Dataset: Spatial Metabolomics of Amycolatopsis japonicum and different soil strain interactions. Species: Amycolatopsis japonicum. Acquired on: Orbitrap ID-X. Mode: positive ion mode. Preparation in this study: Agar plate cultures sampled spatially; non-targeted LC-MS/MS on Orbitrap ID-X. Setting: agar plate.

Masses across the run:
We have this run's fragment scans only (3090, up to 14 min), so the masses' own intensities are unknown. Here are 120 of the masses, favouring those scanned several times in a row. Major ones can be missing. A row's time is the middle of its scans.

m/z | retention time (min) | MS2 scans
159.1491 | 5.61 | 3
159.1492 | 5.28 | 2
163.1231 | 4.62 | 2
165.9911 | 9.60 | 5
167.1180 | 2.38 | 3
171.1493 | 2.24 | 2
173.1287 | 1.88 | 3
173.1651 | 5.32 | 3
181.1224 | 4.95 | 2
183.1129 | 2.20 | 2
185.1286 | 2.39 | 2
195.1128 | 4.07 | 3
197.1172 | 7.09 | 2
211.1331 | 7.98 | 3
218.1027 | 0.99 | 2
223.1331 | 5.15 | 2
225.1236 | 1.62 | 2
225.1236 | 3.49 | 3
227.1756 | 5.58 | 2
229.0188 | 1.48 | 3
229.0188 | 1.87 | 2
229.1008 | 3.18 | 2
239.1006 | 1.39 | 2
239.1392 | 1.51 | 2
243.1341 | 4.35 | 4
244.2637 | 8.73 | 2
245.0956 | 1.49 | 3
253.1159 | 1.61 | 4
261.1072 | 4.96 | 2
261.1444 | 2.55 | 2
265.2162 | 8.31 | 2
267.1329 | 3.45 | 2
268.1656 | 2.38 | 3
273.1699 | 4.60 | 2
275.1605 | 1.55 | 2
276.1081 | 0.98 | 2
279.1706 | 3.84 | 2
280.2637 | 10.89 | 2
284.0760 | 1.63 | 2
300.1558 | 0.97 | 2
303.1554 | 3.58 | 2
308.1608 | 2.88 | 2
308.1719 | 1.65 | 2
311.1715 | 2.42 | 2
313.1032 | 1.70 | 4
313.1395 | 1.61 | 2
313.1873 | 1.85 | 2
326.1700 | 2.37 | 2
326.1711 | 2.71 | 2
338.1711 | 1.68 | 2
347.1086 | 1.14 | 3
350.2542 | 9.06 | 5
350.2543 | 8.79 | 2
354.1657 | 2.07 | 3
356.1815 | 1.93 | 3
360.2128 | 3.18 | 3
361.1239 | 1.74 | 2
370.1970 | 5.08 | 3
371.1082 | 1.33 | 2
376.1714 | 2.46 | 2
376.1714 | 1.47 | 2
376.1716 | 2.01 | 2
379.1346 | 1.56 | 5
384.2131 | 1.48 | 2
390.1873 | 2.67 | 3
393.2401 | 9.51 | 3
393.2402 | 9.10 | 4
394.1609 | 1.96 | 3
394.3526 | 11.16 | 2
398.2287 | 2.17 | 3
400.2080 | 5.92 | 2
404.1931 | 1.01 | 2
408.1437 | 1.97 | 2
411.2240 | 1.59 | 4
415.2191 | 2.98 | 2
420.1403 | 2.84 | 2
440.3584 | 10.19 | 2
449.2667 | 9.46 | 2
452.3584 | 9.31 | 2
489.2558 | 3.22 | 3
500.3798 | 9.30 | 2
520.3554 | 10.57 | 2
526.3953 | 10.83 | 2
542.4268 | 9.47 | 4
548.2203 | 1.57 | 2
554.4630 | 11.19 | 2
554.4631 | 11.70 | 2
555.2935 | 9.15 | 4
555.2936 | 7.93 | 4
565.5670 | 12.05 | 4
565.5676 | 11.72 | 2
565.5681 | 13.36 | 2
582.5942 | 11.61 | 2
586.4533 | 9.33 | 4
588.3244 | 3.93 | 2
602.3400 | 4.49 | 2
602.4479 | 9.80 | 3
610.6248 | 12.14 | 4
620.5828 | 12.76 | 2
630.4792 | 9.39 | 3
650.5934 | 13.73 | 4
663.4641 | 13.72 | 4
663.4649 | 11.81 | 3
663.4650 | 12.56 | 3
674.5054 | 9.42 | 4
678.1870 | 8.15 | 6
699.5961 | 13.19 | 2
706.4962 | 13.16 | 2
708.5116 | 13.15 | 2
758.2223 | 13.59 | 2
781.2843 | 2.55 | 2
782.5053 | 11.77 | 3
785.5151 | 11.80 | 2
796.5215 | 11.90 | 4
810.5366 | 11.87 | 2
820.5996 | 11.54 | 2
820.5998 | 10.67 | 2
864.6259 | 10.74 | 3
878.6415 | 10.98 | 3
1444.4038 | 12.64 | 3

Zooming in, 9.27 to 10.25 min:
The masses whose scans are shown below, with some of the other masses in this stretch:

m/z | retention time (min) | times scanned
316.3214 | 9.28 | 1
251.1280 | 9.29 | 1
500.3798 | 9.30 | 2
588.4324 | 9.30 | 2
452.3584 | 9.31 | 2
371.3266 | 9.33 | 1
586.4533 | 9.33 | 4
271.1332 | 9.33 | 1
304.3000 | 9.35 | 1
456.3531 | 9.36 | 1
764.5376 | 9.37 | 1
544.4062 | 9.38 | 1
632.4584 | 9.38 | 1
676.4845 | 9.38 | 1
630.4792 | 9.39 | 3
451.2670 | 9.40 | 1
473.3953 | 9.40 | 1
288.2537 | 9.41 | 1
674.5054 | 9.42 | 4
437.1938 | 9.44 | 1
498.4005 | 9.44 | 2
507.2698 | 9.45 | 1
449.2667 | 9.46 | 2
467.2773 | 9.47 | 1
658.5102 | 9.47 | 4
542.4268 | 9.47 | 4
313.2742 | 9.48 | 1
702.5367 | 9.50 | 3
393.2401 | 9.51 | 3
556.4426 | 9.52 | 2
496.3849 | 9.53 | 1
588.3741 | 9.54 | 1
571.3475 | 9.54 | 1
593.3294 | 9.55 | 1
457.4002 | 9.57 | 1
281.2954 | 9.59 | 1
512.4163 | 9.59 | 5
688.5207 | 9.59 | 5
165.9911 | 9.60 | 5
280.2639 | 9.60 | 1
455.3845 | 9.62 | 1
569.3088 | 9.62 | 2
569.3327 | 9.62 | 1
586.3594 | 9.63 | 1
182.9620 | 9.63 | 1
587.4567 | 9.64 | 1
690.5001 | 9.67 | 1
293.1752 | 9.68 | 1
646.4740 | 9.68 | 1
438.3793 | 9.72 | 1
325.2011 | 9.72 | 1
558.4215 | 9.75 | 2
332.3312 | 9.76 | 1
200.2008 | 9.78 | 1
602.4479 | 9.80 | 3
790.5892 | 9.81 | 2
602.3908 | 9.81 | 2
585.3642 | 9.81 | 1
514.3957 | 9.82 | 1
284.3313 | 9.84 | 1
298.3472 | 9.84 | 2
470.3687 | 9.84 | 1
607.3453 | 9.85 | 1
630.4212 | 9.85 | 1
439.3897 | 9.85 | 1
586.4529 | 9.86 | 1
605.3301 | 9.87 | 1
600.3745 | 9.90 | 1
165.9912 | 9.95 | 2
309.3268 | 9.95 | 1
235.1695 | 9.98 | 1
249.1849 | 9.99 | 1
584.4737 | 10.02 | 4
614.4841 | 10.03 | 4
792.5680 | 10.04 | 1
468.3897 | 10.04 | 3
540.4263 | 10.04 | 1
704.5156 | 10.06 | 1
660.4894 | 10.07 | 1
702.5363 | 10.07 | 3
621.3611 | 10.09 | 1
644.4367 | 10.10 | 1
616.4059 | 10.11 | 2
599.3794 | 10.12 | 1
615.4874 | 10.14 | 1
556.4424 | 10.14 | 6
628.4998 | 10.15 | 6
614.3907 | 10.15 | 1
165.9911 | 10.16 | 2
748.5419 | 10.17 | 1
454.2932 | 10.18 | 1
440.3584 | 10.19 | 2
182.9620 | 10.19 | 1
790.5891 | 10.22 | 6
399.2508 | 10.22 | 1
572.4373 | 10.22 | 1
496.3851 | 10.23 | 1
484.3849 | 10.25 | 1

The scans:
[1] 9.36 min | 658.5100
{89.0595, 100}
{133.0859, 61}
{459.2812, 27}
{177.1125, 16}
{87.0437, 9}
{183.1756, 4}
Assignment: Likely formula C33H68O11 ([M+NH4]+, ion C33H72NO11+). Class: Organooxygen compounds.
Peaks: 87.0437: C4H7O2+; 89.0595: C4H9O2+; 133.0859: C6H13O3+; 177.1125: C8H17O4+; 459.2812: C20H43O11+
Chance of each structure for C33H68O11 [M+NH4]+: 0.23 C13-Alcohol-10-ethoxylate, CCCCCCCCCCCCCOCCOCCOCCOCCOCCOCCOCCOCCOCCOCCO; 0.20 CCCCCCCCCCCC(C)OCCOCCOCCOCCOCCOCCOCCOCCOCCOCCO; 0.05 CC(C)CCCCCCCCCCOCCOCCOCCOCCOCCOCCOCCOCCOCCOCCO; 0.52 other

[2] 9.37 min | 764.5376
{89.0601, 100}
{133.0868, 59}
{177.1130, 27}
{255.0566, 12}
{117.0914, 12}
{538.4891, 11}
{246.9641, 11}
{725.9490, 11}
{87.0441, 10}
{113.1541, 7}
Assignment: Small ions: 117.0914 C6H13O2+, 89.0601 C4H9O2+, 87.0441 C4H7O2+.

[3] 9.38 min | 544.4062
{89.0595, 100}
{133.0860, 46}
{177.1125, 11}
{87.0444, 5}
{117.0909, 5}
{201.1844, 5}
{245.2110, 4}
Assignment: Tentatively CCCCCCCCOCCOCCOCCOCCOCCOCCOCCOCCOCCO (C26H54O10, [M+NH4]+). Class: Organooxygen compounds.
Peaks: 87.0444: C4H7O2+; 89.0595: C4H9O2+; 117.0909: C6H13O2+; 133.0860: C6H13O3+; 177.1125: C8H17O4+; 201.1844: C12H25O2+; 245.2110: C14H29O3+
Chance of each structure for C26H54O10 [M+NH4]+: 0.66 CCCCCCCCOCCOCCOCCOCCOCCOCCOCCOCCOCCO; 0.04 CCCCC(CC)COCCOCCOCCOCCOCCOCCOCCOCCOCCO; 0.30 other

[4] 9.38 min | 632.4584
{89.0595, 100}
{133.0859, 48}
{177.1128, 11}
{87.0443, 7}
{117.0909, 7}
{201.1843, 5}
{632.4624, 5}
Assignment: Tentatively CCCCCCCCOCCOCCOCCOCCOCCOCCOCCOCCOCCOCCOCCO (C30H62O12, [M+NH4]+). Class: Organooxygen compounds.
Peaks: 87.0443: C4H7O2+; 89.0595: C4H9O2+; 117.0909: C6H13O2+; 133.0859: C6H13O3+; 177.1128: C8H17O4+; 201.1843: C12H25O2+; 632.4624: precursor
Chance of each structure for C30H62O12 [M+NH4]+: 0.61 CCCCCCCCOCCOCCOCCOCCOCCOCCOCCOCCOCCOCCOCCO; 0.39 other

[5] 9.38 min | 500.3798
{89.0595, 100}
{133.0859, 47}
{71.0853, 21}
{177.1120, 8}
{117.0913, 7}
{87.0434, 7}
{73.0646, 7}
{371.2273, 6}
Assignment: Tentatively CCCCCCCCOCCOCCOCCOCCOCCOCCOCCOCCO (C24H50O9, [M+NH4]+). Class: Organooxygen compounds.
Peaks: 71.0853: C5H11+; 73.0646: C4H9O+; 87.0434: C4H7O2+; 89.0595: C4H9O2+; 117.0913: C6H13O2+; 133.0859: C6H13O3+; 177.1120: C8H17O4+; 371.2273: C16H35O9+
Chance of each structure for C24H50O9 [M+NH4]+: 0.64 CCCCCCCCOCCOCCOCCOCCOCCOCCOCCOCCO; 0.36 other

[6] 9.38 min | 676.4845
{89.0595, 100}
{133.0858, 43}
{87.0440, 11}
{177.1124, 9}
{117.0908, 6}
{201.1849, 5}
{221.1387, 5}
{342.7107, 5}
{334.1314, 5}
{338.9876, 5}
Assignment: Tentatively CCCCCCCCOCCOCCOCCOCCOCCOCCOCCOCCOCCOCCOCCOCCO (C32H66O13, [M+NH4]+). Class: Organooxygen compounds.
Peaks: 87.0440: C4H7O2+; 89.0595: C4H9O2+; 117.0908: C6H13O2+; 133.0858: C6H13O3+; 177.1124: C8H17O4+; 201.1849: C12H25O2+; 221.1387: C10H21O5+
Chance of each structure for C32H66O13 [M+NH4]+: 0.69 CCCCCCCCOCCOCCOCCOCCOCCOCCOCCOCCOCCOCCOCCOCCO; 0.31 other

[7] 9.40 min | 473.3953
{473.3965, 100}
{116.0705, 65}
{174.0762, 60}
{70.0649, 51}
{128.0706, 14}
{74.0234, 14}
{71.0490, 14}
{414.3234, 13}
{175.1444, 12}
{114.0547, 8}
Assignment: Ion formula probably C26H53N2O5+. Class: Carboxylic acids and derivatives.
Peaks: 70.0649: C4H8N+; 71.0490: C4H7O+; 74.0234: C2H4NO2+; 114.0547: C5H8NO2+; 116.0705: C5H10NO2+; 128.0706: C6H10NO2+; 174.0762: C7H12NO4+; 175.1444: C8H19N2O2+; 473.3965: precursor

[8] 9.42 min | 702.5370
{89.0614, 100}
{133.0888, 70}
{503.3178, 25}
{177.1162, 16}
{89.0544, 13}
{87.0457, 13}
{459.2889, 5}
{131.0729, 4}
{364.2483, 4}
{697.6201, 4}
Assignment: Ion formula probably C35H76NO12+. Much of the strong signal is not assigned to this ion.

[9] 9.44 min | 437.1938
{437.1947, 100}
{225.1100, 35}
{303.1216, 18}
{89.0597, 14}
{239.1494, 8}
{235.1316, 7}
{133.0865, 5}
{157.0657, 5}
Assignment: Ion formula probably C24H30NaO6+.
Peaks: 225.1100: C10H18NaO4+; 239.1494: C10H23O6+; 303.1216: C17H19O5+; 437.1947: precursor
Chance of each structure for C24H30O6 [M+Na]+: 0.16 Dimethyldibenzylidene sorbitol, Cc1ccc(C2OC3COC(c4ccc(C)c(C)c4)OC3C(C(O)CO)O2)cc1C; 0.08 CCc1ccc(C2OC3COC(c4ccc(CC)cc4)OC3C(C(O)CO)O2)cc1; 0.05 Cc1ccc(C2OCC(C3OC(c4ccc(C)c(C)c4)OC3C(O)CO)O2)cc1C; 0.71 other

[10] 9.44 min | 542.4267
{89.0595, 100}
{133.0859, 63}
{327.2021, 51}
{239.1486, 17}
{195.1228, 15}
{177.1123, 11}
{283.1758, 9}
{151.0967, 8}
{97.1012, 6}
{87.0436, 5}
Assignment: Likely formula C27H56O9 ([M+NH4]+, ion C27H60NO9+).
Peaks: 87.0436: C4H7O2+; 89.0595: C4H9O2+; 97.1012: C7H13+; 133.0859: C6H13O3+; 151.0967: C6H15O4+; 177.1123: C8H17O4+; 195.1228: C8H19O5+; 239.1486: C10H23O6+; 283.1758: C12H27O7+; 327.2021: C14H31O8+
Chance of each structure for C27H56O9 [M+NH4]+: 0.14 CCCCCCCCCCCOCCOCCOCCOCCOCCOCCOCCOCCO; 0.86 other

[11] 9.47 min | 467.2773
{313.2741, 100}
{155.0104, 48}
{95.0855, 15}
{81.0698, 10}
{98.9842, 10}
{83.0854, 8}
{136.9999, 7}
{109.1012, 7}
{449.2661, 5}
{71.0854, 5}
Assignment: Ion formula probably C22H44O8P+.
Peaks: 71.0854: C5H11+; 81.0698: C6H9+; 83.0854: C6H11+; 95.0855: C7H11+; 98.9842: H4O4P+; 109.1012: C8H13+; 136.9999: C3H6O4P+; 155.0104: C3H8O5P+; 313.2741: C19H37O3+; 449.2661: C22H42O7P+

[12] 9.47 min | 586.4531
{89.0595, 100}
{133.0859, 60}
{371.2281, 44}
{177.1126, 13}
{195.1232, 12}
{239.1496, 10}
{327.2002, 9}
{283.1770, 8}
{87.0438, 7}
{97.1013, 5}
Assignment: Likely formula C29H60O10 ([M+NH4]+, ion C29H64NO10+).
Peaks: 87.0438: C4H7O2+; 89.0595: C4H9O2+; 97.1013: C7H13+; 133.0859: C6H13O3+; 177.1126: C8H17O4+; 195.1232: C8H19O5+; 239.1496: C10H23O6+; 327.2002: C14H31O8+; 371.2281: C16H35O9+

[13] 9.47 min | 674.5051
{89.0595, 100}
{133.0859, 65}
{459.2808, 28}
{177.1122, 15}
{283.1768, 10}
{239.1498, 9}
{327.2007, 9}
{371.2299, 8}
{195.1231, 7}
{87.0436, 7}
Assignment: Ion formula probably C33H72NO12+.
Peaks: 87.0436: C4H7O2+; 89.0595: C4H9O2+; 133.0859: C6H13O3+; 177.1122: C8H17O4+; 195.1231: C8H19O5+; 327.2007: C14H31O8+; 459.2808: C20H43O11+
Chance of each structure for C33H68O12 [M+NH4]+: 0.24 CCCCCCCCCCCOCCOCCOCCOCCOCCOCCOCCOCCOCCOCCOCCO; 0.76 other

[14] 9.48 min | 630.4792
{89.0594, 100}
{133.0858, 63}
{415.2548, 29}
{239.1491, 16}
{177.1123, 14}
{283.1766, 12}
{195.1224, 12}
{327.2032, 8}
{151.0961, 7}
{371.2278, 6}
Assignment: Likely formula C31H64O11 ([M+NH4]+, ion C31H68NO11+).
Peaks: 89.0594: C4H9O2+; 133.0858: C6H13O3+; 151.0961: C6H15O4+; 177.1123: C8H17O4+; 195.1224: C8H19O5+; 239.1491: C10H23O6+; 283.1766: C15H25NO4+•; 371.2278: C16H35O9+; 415.2548: C18H39O10+
Chance of each structure for C31H64O11 [M+NH4]+: 0.35 CCCCCCCCCCCOCCOCCOCCOCCOCCOCCOCCOCCOCCOCCO; 0.07 CCCCCC(CCCCC)OCCOCCOCCOCCOCCOCCOCCOCCOCCOCCO; 0.58 other

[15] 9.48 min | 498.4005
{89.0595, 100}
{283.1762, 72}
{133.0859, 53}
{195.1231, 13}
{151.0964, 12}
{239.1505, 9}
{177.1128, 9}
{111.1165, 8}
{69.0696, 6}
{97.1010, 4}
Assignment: Ion formula probably C25H56NO8+.
Peaks: 69.0696: C5H9+; 89.0595: C4H9O2+; 97.1010: C7H13+; 111.1165: C8H15+; 133.0859: C6H13O3+; 151.0964: C6H15O4+; 177.1128: C8H17O4+; 195.1231: C8H19O5+
Chance of each structure for C25H52O8 [M+NH4]+: 0.09 OCCCCCCCCCCCCCOCCOCCOCCOCCOCCOCCO (in silico); 0.03 CCCCCCCCCCCC(O)COCCOCCOCCOCCOCCOCCO (in silico); 0.88 other

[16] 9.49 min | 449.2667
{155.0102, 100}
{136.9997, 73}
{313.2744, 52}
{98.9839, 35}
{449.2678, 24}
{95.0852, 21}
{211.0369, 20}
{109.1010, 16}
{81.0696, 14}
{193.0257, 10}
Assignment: Candidate ion formulas, none certain: C22H42O7P+, score 0.56. Top candidate: [M+H]+ of C22H41O7P. Under C22H42O7P+: fragments: 313.2744 C19H37O3+, 211.0369 C6H12O6P+, 193.0257 C6H10O5P+, 155.0102 C3H8O5P+, 136.9997 C3H6O4P+, 109.1010 C8H13+, 98.9839 H4O4P+, 95.0852 C7H11+, 81.0696 C6H9+.

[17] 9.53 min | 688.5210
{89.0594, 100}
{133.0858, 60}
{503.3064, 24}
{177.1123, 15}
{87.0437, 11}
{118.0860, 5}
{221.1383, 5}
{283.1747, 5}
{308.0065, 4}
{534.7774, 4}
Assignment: Likely formula C34H70O12 ([M+NH4]+, ion C34H74NO12+). Class: Organooxygen compounds.
Peaks: 87.0437: C4H7O2+; 89.0594: C4H9O2+; 133.0858: C6H13O3+; 177.1123: C8H17O4+; 221.1383: C10H21O5+; 283.1747: C12H27O7+; 503.3064: C22H47O12+
Chance of each structure for C34H70O12 [M+NH4]+: 0.36 CCCCCCCCCCCCOCCOCCOCCOCCOCCOCCOCCOCCOCCOCCOCCO; 0.04 CCCCCCCCCCC(C)OCCOCCOCCOCCOCCOCCOCCOCCOCCOCCOCCO (in silico); 0.60 other

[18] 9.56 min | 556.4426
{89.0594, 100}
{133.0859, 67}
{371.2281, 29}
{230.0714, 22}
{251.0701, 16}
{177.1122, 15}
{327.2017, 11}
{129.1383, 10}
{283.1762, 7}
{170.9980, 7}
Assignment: Likely Octaethylene glycol monododecyl ether, CCCCCCCCCCCCOCCOCCOCCOCCOCCOCCOCCOCCO or a close isomer (C28H58O9, [M+NH4]+). Class: Organooxygen compounds.
Peaks: 89.0594: C4H9O2+; 133.0859: C6H13O3+; 177.1122: C8H17O4+; 327.2017: C14H31O8+; 371.2281: C16H35O9+

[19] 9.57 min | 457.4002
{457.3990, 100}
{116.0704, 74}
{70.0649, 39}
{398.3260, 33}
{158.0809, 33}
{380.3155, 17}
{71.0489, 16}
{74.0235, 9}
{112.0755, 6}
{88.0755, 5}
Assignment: Mass differences fit C3H9N to 398.3260. Candidate ion formulas, none certain: C26H53N2O4+, score 0.70. Top candidate: [M+H]+ of C26H52N2O4. Under C26H53N2O4+: peaks explained: 398.3260 C23H44NO4+, 380.3155 C23H42NO3+, 158.0809 C7H12NO3+, 116.0704 C5H10NO2+, 112.0755 C6H10NO+, 88.0755 C4H10NO+, 74.0235 C2H4NO2+, 71.0489 C4H7O+, 70.0649 C4H8N+.

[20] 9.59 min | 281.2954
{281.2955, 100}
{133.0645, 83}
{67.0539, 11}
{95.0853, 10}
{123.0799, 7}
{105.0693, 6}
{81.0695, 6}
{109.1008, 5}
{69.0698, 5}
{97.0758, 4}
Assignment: Ion formula probably C18H37N2+. This ion alone may not settle the call.

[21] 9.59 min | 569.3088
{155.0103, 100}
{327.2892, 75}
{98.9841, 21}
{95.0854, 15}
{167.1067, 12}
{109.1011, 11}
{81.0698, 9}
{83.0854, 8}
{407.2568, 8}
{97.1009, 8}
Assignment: A weak lead: LPI 17:0, C26H51O12P, [M+H-H2O]+.
Peaks: 81.0698: C6H9+; 83.0854: C6H11+; 95.0854: C7H11+; 97.1009: C7H13+; 98.9841: H4O4P+; 109.1011: C8H13+; 155.0103: C3H8O5P+; 167.1067: C10H15O2+; 327.2892: C20H39O3+; 407.2568: C20H40O6P+

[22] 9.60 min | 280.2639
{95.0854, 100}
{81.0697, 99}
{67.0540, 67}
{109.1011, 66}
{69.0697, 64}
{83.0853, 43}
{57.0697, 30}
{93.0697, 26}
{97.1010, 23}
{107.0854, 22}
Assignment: Ion formula C18H34NO+; adduct and structure open. Class: Fatty Acyls.
Peaks: 57.0697: C4H9+; 67.0540: C5H7+; 69.0697: C5H9+; 81.0697: C6H9+; 83.0853: C6H11+; 93.0697: C7H9+; 95.0854: C7H11+; 97.1010: C7H13+; 107.0854: C8H11+; 109.1011: C8H13+

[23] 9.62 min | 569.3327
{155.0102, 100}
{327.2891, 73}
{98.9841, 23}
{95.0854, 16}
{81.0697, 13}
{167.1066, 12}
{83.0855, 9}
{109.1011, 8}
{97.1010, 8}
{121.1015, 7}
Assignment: Ion formula probably C30H49O10+. This ion alone may not settle the call. Much of the strong signal is not assigned to this ion.

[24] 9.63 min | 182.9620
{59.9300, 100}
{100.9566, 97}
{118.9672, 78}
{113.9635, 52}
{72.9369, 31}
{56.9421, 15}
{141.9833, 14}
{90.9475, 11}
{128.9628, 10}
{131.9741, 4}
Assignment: Reads as inorganic or metal-containing ion.

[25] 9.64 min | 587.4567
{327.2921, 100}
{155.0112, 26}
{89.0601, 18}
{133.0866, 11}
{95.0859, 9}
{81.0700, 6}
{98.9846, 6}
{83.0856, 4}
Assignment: Small ions: 95.0859 C7H11+, 89.0601 C4H9O2+, 81.0700 C6H9+.

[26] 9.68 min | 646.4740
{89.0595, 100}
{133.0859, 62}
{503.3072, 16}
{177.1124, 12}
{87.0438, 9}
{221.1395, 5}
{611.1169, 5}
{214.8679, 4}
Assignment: Tentatively CCCCCCCCCOCCOCCOCCOCCOCCOCCOCCOCCOCCOCCOCCO (C31H64O12, [M+NH4]+). Class: Organooxygen compounds.
Peaks: 87.0438: C4H7O2+; 89.0595: C4H9O2+; 133.0859: C6H13O3+; 177.1124: C8H17O4+; 503.3072: C22H47O12+
Chance of each structure for C31H64O12 [M+NH4]+: 0.68 CCCCCCCCCOCCOCCOCCOCCOCCOCCOCCOCCOCCOCCOCCO; 0.32 other

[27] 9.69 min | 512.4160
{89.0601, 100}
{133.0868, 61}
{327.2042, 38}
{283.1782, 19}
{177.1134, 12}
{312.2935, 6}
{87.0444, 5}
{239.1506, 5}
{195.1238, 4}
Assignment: Ion formula C26H58NO8+; adduct and structure open. This scan alone may not settle the call.

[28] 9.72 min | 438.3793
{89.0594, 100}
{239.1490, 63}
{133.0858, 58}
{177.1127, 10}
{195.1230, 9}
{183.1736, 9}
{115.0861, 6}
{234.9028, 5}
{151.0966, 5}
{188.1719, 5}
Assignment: Likely formula C23H48O6 ([M+NH4]+, ion C23H52NO6+). Class: Organooxygen compounds.
Peaks: 151.0966: C6H15O4+; 183.1736: C12H23O+; 195.1230: C8H19O5+; 239.1490: C10H23O6+
Chance of each structure for C23H48O6 [M+NH4]+: 0.13 2-[2-[2-[2-(2-tridecoxyethoxy)ethoxy]ethoxy]ethoxy]ethanol, CCCCCCCCCCCCCOCCOCCOCCOCCOCCO; 0.08 CCCCCCCCCCCC(C)OCCOCCOCCOCCOCCO (in silico); 0.03 CCCCCCCC(CCCCC)OCCOCCOCCOCCOCCO; 0.76 other

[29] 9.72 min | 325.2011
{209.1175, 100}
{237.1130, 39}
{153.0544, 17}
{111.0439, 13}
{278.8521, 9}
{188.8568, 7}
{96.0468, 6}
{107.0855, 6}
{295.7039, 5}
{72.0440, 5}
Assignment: Likely formula C18H28O5 ([M+H]+, ion C18H29O5+).
Peaks: 107.0855: C8H11+; 111.0439: C6H7O2+; 153.0544: C8H9O3+; 209.1175: C12H17O3+

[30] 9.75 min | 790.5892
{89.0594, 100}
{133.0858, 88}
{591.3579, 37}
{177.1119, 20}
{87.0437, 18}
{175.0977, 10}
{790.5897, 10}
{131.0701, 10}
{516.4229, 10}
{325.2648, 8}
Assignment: Likely formula C39H80O14 ([M+NH4]+, ion C39H84NO14+). Class: Organooxygen compounds.
Peaks: 87.0437: C4H7O2+; 89.0594: C4H9O2+; 131.0701: C6H11O3+; 133.0858: C6H13O3+; 177.1119: C8H17O4+; 591.3579: C26H55O14+; 790.5897: precursor

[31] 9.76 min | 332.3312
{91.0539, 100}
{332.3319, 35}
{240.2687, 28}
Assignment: [M]+ of C23H42N; a weak lead is Benzyl-dimethyl-tetradecylammonium, CCCCCCCCCCCCCC[N+](C)(C)Cc1ccccc1 or something close to it. Class: Benzene and substituted derivatives.
Peaks: 91.0539: C7H7+; 240.2687: C16H34N+; 332.3319: precursor

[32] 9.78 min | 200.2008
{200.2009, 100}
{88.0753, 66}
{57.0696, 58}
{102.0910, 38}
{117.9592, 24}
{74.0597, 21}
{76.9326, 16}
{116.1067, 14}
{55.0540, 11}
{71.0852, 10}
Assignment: Likely Dodecanamide, CCCCCCCCCCCC(N)=O or a close isomer (C12H25NO, [M+H]+). Class: Fatty Acyls.
Peaks: 55.0540: C4H7+; 57.0696: C4H9+; 71.0852: C5H11+; 74.0597: C3H8NO+; 88.0753: C4H10NO+; 102.0910: C5H12NO+; 116.1067: C6H14NO+; 200.2009: precursor

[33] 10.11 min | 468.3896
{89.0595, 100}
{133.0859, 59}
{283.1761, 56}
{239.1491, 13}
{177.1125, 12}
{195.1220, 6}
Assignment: Likely formula C24H50O7 ([M+NH4]+, ion C24H54NO7+). Class: Organooxygen compounds.
Peaks: 195.1220: C8H19O5+; 239.1491: C10H23O6+
Chance of each structure for C24H50O7 [M+NH4]+: 0.38 Hexaethylene glycol monododecyl ether, CCCCCCCCCCCCOCCOCCOCCOCCOCCOCCO; 0.05 CCCCCCCCCCC(C)OCCOCCOCCOCCOCCOCCO (in silico); 0.57 other

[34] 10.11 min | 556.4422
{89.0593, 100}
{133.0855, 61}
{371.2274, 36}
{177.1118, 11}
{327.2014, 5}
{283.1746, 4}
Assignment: Likely Octaethylene glycol monododecyl ether, CCCCCCCCCCCCOCCOCCOCCOCCOCCOCCOCCOCCO or a close isomer (C28H58O9, [M+NH4]+). Class: Organooxygen compounds.
Peaks: 89.0593: C4H9O2+; 133.0855: C6H13O3+; 177.1118: C8H17O4+; 283.1746: C12H27O7+; 327.2014: C14H31O8+; 371.2274: C16H35O9+

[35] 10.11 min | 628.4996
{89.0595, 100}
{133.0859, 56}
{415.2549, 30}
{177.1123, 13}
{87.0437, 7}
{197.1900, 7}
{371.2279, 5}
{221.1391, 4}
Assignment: [M+NH4]+ of C32H66O10; a weak lead is CCCCCCCCCCCCCCOCCOCCOCCOCCOCCOCCOCCOCCOCCO or something close to it. Class: Organooxygen compounds.
Peaks: 87.0437: C4H7O2+; 89.0595: C4H9O2+; 133.0859: C6H13O3+; 177.1123: C8H17O4+; 197.1900: C13H25O+; 221.1391: C10H21O5+; 371.2279: C16H35O9+; 415.2549: C18H39O10+

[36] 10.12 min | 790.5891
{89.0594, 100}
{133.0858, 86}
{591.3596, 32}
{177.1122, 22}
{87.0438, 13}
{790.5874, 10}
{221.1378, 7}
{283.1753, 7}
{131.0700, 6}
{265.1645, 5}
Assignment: Likely formula C39H80O14 ([M+NH4]+, ion C39H84NO14+). Class: Organooxygen compounds.
Peaks: 87.0438: C4H7O2+; 89.0594: C4H9O2+; 131.0700: C6H11O3+; 133.0858: C6H13O3+; 177.1122: C8H17O4+; 221.1378: C10H21O5+; 265.1645: C12H25O6+; 283.1753: C12H27O7+; 591.3596: C26H55O14+; 790.5874: precursor

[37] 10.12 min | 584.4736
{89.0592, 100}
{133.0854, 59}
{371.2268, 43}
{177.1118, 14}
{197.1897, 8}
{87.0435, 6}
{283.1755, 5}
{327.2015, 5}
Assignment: [M+NH4]+ of C30H62O9; a weak lead is CCCCCCCCCCCCCCOCCOCCOCCOCCOCCOCCOCCOCCO or something close to it. Class: Organooxygen compounds.
Peaks: 87.0435: C4H7O2+; 89.0592: C4H9O2+; 133.0854: C6H13O3+; 177.1118: C8H17O4+; 197.1897: C13H25O+; 283.1755: C12H27O7+; 327.2015: C14H31O8+; 371.2268: C16H35O9+

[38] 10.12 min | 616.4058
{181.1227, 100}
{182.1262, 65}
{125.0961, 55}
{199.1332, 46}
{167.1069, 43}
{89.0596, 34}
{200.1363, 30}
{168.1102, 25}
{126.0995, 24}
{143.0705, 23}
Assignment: Likely formula C32H54O10 ([M+NH4]+, ion C32H58NO10+). Class: Carboxylic acids and derivatives.
Peaks: 89.0596: C4H9O2+; 125.0961: C8H13O+; 143.0705: C7H11O3+; 167.1069: C10H15O2+; 181.1227: C11H17O2+; 199.1332: C11H19O3+
Chance of each structure for C32H54O10 [M+NH4]+: 0.08 CCC(O)CC1CCC(C(C)C(=O)OC(CC)CC2CCC(C(C)C(=O)OC(C)CC3CCC(C(C)C(=O)O)O3)O2)O1 (in silico); 0.06 CCC(O)CC1CCC(C(C)C(=O)OC(C)CC2CCC(C(C)C(=O)OC(CC)CC3CCC(C(C)C(=O)O)O3)O2)O1 (in silico); 0.03 CCC(O)CC1CCC(C(C)C(=O)OC(C)CC2CCC(C(C)C(=O)OC(C)CC3CCC(C(C)C(=O)OC)O3)O2)O1 (in silico); 0.83 other

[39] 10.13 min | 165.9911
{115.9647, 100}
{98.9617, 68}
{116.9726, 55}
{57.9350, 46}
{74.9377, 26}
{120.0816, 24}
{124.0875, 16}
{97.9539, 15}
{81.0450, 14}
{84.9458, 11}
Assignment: Reads as inorganic or metal-containing ion.

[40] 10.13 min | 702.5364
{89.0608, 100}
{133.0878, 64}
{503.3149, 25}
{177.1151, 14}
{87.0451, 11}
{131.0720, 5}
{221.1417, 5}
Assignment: Ion formula probably C35H76NO12+.

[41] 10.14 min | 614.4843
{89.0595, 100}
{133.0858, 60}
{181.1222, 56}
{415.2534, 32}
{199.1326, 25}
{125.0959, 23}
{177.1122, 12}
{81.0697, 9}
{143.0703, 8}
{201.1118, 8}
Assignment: Ion formula probably C31H68NO10+. Class: Organooxygen compounds.
Peaks: 81.0697: C6H9+; 89.0595: C4H9O2+; 125.0959: C8H13O+; 133.0858: C6H13O3+; 143.0703: C7H11O3+; 177.1122: C8H17O4+; 181.1222: C11H17O2+; 199.1326: C11H19O3+; 201.1118: C10H17O4+; 415.2534: C18H39O10+
Chance of each structure for C31H64O10 [M+NH4]+: 0.19 CCCCCCCCCCCCCOCCOCCOCCOCCOCCOCCOCCOCCOCCO; 0.81 other

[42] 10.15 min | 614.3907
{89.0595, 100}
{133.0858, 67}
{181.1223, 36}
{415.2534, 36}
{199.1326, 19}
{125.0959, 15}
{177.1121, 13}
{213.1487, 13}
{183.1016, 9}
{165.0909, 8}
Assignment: Likely formula C32H52O10 ([M+NH4]+, ion C32H56NO10+).
Peaks: 89.0595: C4H9O2+; 125.0959: C8H13O+; 133.0858: C6H13O3+; 165.0909: C10H13O2+; 177.1121: C8H17O4+; 181.1223: C11H17O2+; 183.1016: C10H15O3+; 199.1326: C11H19O3+; 213.1487: C12H21O3+; 415.2534: C18H39O10+

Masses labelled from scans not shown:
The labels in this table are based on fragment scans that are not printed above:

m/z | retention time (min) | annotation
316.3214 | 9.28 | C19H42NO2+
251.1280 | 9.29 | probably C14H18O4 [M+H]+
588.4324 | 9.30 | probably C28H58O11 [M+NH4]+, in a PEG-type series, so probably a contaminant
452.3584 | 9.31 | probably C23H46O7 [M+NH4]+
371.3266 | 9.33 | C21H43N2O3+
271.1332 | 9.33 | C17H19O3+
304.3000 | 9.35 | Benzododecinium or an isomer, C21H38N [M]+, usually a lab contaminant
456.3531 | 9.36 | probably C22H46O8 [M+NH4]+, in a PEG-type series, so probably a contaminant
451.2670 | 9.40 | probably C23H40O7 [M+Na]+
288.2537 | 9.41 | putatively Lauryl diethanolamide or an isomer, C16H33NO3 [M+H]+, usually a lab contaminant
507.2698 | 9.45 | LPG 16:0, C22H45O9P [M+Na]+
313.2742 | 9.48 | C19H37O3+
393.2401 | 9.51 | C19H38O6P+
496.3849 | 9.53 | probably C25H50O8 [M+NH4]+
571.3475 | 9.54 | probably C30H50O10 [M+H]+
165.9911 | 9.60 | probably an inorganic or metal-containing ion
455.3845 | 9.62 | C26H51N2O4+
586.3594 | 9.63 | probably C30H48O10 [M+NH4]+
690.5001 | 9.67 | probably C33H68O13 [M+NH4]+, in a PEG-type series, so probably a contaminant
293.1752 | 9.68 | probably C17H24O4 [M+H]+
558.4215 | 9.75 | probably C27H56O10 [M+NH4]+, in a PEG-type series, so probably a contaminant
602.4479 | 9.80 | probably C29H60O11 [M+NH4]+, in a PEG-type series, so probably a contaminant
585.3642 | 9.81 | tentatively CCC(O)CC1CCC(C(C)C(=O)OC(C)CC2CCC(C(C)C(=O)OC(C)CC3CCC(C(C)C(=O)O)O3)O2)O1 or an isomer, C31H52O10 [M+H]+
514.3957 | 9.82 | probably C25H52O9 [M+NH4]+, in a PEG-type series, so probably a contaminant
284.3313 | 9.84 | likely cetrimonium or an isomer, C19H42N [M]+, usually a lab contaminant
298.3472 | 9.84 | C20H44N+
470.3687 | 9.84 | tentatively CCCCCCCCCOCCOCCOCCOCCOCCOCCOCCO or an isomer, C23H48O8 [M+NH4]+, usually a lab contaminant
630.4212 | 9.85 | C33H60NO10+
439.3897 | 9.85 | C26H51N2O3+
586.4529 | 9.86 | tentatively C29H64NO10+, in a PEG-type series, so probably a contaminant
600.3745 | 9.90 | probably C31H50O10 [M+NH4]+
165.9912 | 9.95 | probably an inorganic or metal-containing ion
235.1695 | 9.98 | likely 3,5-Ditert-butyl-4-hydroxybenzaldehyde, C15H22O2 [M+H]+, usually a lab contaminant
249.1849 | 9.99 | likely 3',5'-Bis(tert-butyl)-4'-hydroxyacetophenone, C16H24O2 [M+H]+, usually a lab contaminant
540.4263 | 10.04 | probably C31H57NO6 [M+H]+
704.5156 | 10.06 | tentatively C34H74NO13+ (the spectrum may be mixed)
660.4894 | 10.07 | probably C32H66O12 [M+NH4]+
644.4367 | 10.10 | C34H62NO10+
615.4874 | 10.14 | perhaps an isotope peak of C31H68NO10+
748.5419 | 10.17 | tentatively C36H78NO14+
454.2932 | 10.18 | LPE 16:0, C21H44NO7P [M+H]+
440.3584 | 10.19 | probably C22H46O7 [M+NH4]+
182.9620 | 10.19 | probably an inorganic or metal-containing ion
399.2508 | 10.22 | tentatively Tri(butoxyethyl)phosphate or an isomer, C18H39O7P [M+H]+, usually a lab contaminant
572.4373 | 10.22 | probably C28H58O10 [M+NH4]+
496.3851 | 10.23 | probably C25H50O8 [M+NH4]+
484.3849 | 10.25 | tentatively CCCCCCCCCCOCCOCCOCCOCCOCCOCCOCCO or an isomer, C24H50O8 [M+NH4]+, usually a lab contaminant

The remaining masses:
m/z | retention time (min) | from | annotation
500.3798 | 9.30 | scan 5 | tentatively CCCCCCCCOCCOCCOCCOCCOCCOCCOCCOCCO, C24H50O9 [M+NH4]+, usually a lab contaminant
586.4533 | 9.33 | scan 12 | probably C29H60O10 [M+NH4]+, in a PEG-type series, so probably a contaminant
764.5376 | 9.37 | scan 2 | not assigned
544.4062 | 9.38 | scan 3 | tentatively CCCCCCCCOCCOCCOCCOCCOCCOCCOCCOCCOCCO, C26H54O10 [M+NH4]+, usually a lab contaminant
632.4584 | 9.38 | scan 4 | tentatively CCCCCCCCOCCOCCOCCOCCOCCOCCOCCOCCOCCOCCOCCO, C30H62O12 [M+NH4]+, usually a lab contaminant
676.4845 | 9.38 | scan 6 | tentatively CCCCCCCCOCCOCCOCCOCCOCCOCCOCCOCCOCCOCCOCCOCCO, C32H66O13 [M+NH4]+, usually a lab contaminant
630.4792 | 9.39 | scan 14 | probably C31H64O11 [M+NH4]+, in a PEG-type series, so probably a contaminant
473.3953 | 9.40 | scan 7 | tentatively C26H53N2O5+
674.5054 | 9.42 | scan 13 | tentatively C33H72NO12+, in a PEG-type series, so probably a contaminant
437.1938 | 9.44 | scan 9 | tentatively C24H30NaO6+
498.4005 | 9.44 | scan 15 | tentatively C25H56NO8+, in a PEG-type series, so probably a contaminant
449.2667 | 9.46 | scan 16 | not assigned
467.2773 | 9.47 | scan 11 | tentatively C22H44O8P+
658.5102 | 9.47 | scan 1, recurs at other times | probably C33H68O11 [M+NH4]+ (perhaps background, or a peak's tail)
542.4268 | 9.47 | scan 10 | probably C27H56O9 [M+NH4]+, in a PEG-type series, so probably a contaminant
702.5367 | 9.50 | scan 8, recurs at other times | tentatively C35H76NO12+ (the spectrum may be mixed) (perhaps background, or a peak's tail)
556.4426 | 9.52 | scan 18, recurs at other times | likely Octaethylene glycol monododecyl ether or an isomer, C28H58O9 [M+NH4]+, usually a lab contaminant (perhaps background, or a peak's tail)
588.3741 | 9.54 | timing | probably [M+NH4]+ of the molecule that gives 571.3475 (C30H50O10)
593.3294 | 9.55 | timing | probably [M+Na]+ of the molecule that gives 571.3475 (C30H50O10)
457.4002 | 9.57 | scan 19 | not assigned
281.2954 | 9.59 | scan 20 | tentatively C18H37N2+
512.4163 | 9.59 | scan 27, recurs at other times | probably C26H58NO8+ (perhaps background, or a peak's tail)
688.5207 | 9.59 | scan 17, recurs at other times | probably C34H70O12 [M+NH4]+ (perhaps background, or a peak's tail)
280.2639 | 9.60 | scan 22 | C18H34NO+
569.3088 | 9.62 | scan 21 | tentatively LPI 17:0, C26H51O12P [M+H-H2O]+
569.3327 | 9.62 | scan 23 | tentatively C30H49O10+ (the spectrum may be mixed)
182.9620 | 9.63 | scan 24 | probably an inorganic or metal-containing ion
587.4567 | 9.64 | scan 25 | not assigned
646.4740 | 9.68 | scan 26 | tentatively CCCCCCCCCOCCOCCOCCOCCOCCOCCOCCOCCOCCOCCOCCO, C31H64O12 [M+NH4]+, usually a lab contaminant
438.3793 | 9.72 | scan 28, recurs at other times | probably C23H48O6 [M+NH4]+ (perhaps background, or a peak's tail)
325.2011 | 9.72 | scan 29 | probably C18H28O5 [M+H]+
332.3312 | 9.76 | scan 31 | tentatively Benzyl-dimethyl-tetradecylammonium or an isomer, C23H42N [M]+, usually a lab contaminant
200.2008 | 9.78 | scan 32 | likely Dodecanamide or an isomer, C12H25NO [M+H]+, usually a lab contaminant
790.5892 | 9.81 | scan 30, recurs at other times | probably C39H80O14 [M+NH4]+ (perhaps background, or a peak's tail)
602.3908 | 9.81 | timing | probably [M+NH4]+ of the molecule that gives 585.3642 (C31H52O10)
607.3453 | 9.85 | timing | probably [M+Na]+ of the molecule that gives 585.3642 (C31H52O10)
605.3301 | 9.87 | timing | probably [M+Na]+ of the molecule that gives 600.3745 (C31H50O10)
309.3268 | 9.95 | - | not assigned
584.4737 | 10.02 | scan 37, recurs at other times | tentatively CCCCCCCCCCCCCCOCCOCCOCCOCCOCCOCCOCCOCCO or an isomer, C30H62O9 [M+NH4]+, usually a lab contaminant (perhaps background, or a peak's tail)
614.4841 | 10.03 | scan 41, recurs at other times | tentatively C31H68NO10+ (perhaps background, or a peak's tail)
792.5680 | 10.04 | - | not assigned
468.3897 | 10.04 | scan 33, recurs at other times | probably C24H50O7 [M+NH4]+ (perhaps background, or a peak's tail)
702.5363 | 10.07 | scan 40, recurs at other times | tentatively C35H76NO12+ (perhaps background, or a peak's tail)
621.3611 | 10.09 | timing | probably [M+Na]+ of the molecule that gives 616.4059 (C32H54O10)
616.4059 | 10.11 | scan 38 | probably C32H54O10 [M+NH4]+
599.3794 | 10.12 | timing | probably [M+H]+ of the molecule that gives 616.4059 (C32H54O10)
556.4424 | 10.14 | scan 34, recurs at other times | likely Octaethylene glycol monododecyl ether or an isomer, C28H58O9 [M+NH4]+, usually a lab contaminant (perhaps background, or a peak's tail)
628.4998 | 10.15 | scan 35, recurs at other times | tentatively CCCCCCCCCCCCCCOCCOCCOCCOCCOCCOCCOCCOCCOCCO or an isomer, C32H66O10 [M+NH4]+, usually a lab contaminant (perhaps background, or a peak's tail)
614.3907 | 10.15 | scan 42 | probably C32H52O10 [M+NH4]+
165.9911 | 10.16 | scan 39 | probably an inorganic or metal-containing ion
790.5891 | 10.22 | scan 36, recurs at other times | probably C39H80O14 [M+NH4]+ (perhaps background, or a peak's tail)

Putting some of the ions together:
- At 9.54 min, 3 masses probably come from one molecule, C30H50O10: 571.3475 [M+H]+, 593.3294 [M+Na]+ and 588.3741 [M+NH4]+.
- At 9.81 min, 3 masses probably come from one molecule, tentatively CCC(O)CC1CCC(C(C)C(=O)OC(C)CC2CCC(C(C)C(=O)OC(C)CC3CCC(C(C)C(=O)O)O3)O2)O1 or an isomer (C31H52O10): 585.3642 [M+H]+, 607.3453 [M+Na]+ and 602.3908 [M+NH4]+.
- At 9.90 min, 2 masses probably come from one molecule, C31H50O10: 600.3745 [M+NH4]+ and 605.3301 [M+Na]+.
- At 10.11 min, 3 masses probably come from one molecule, C32H54O10: 616.4059 [M+NH4]+, 599.3794 [M+H]+ and 621.3611 [M+Na]+.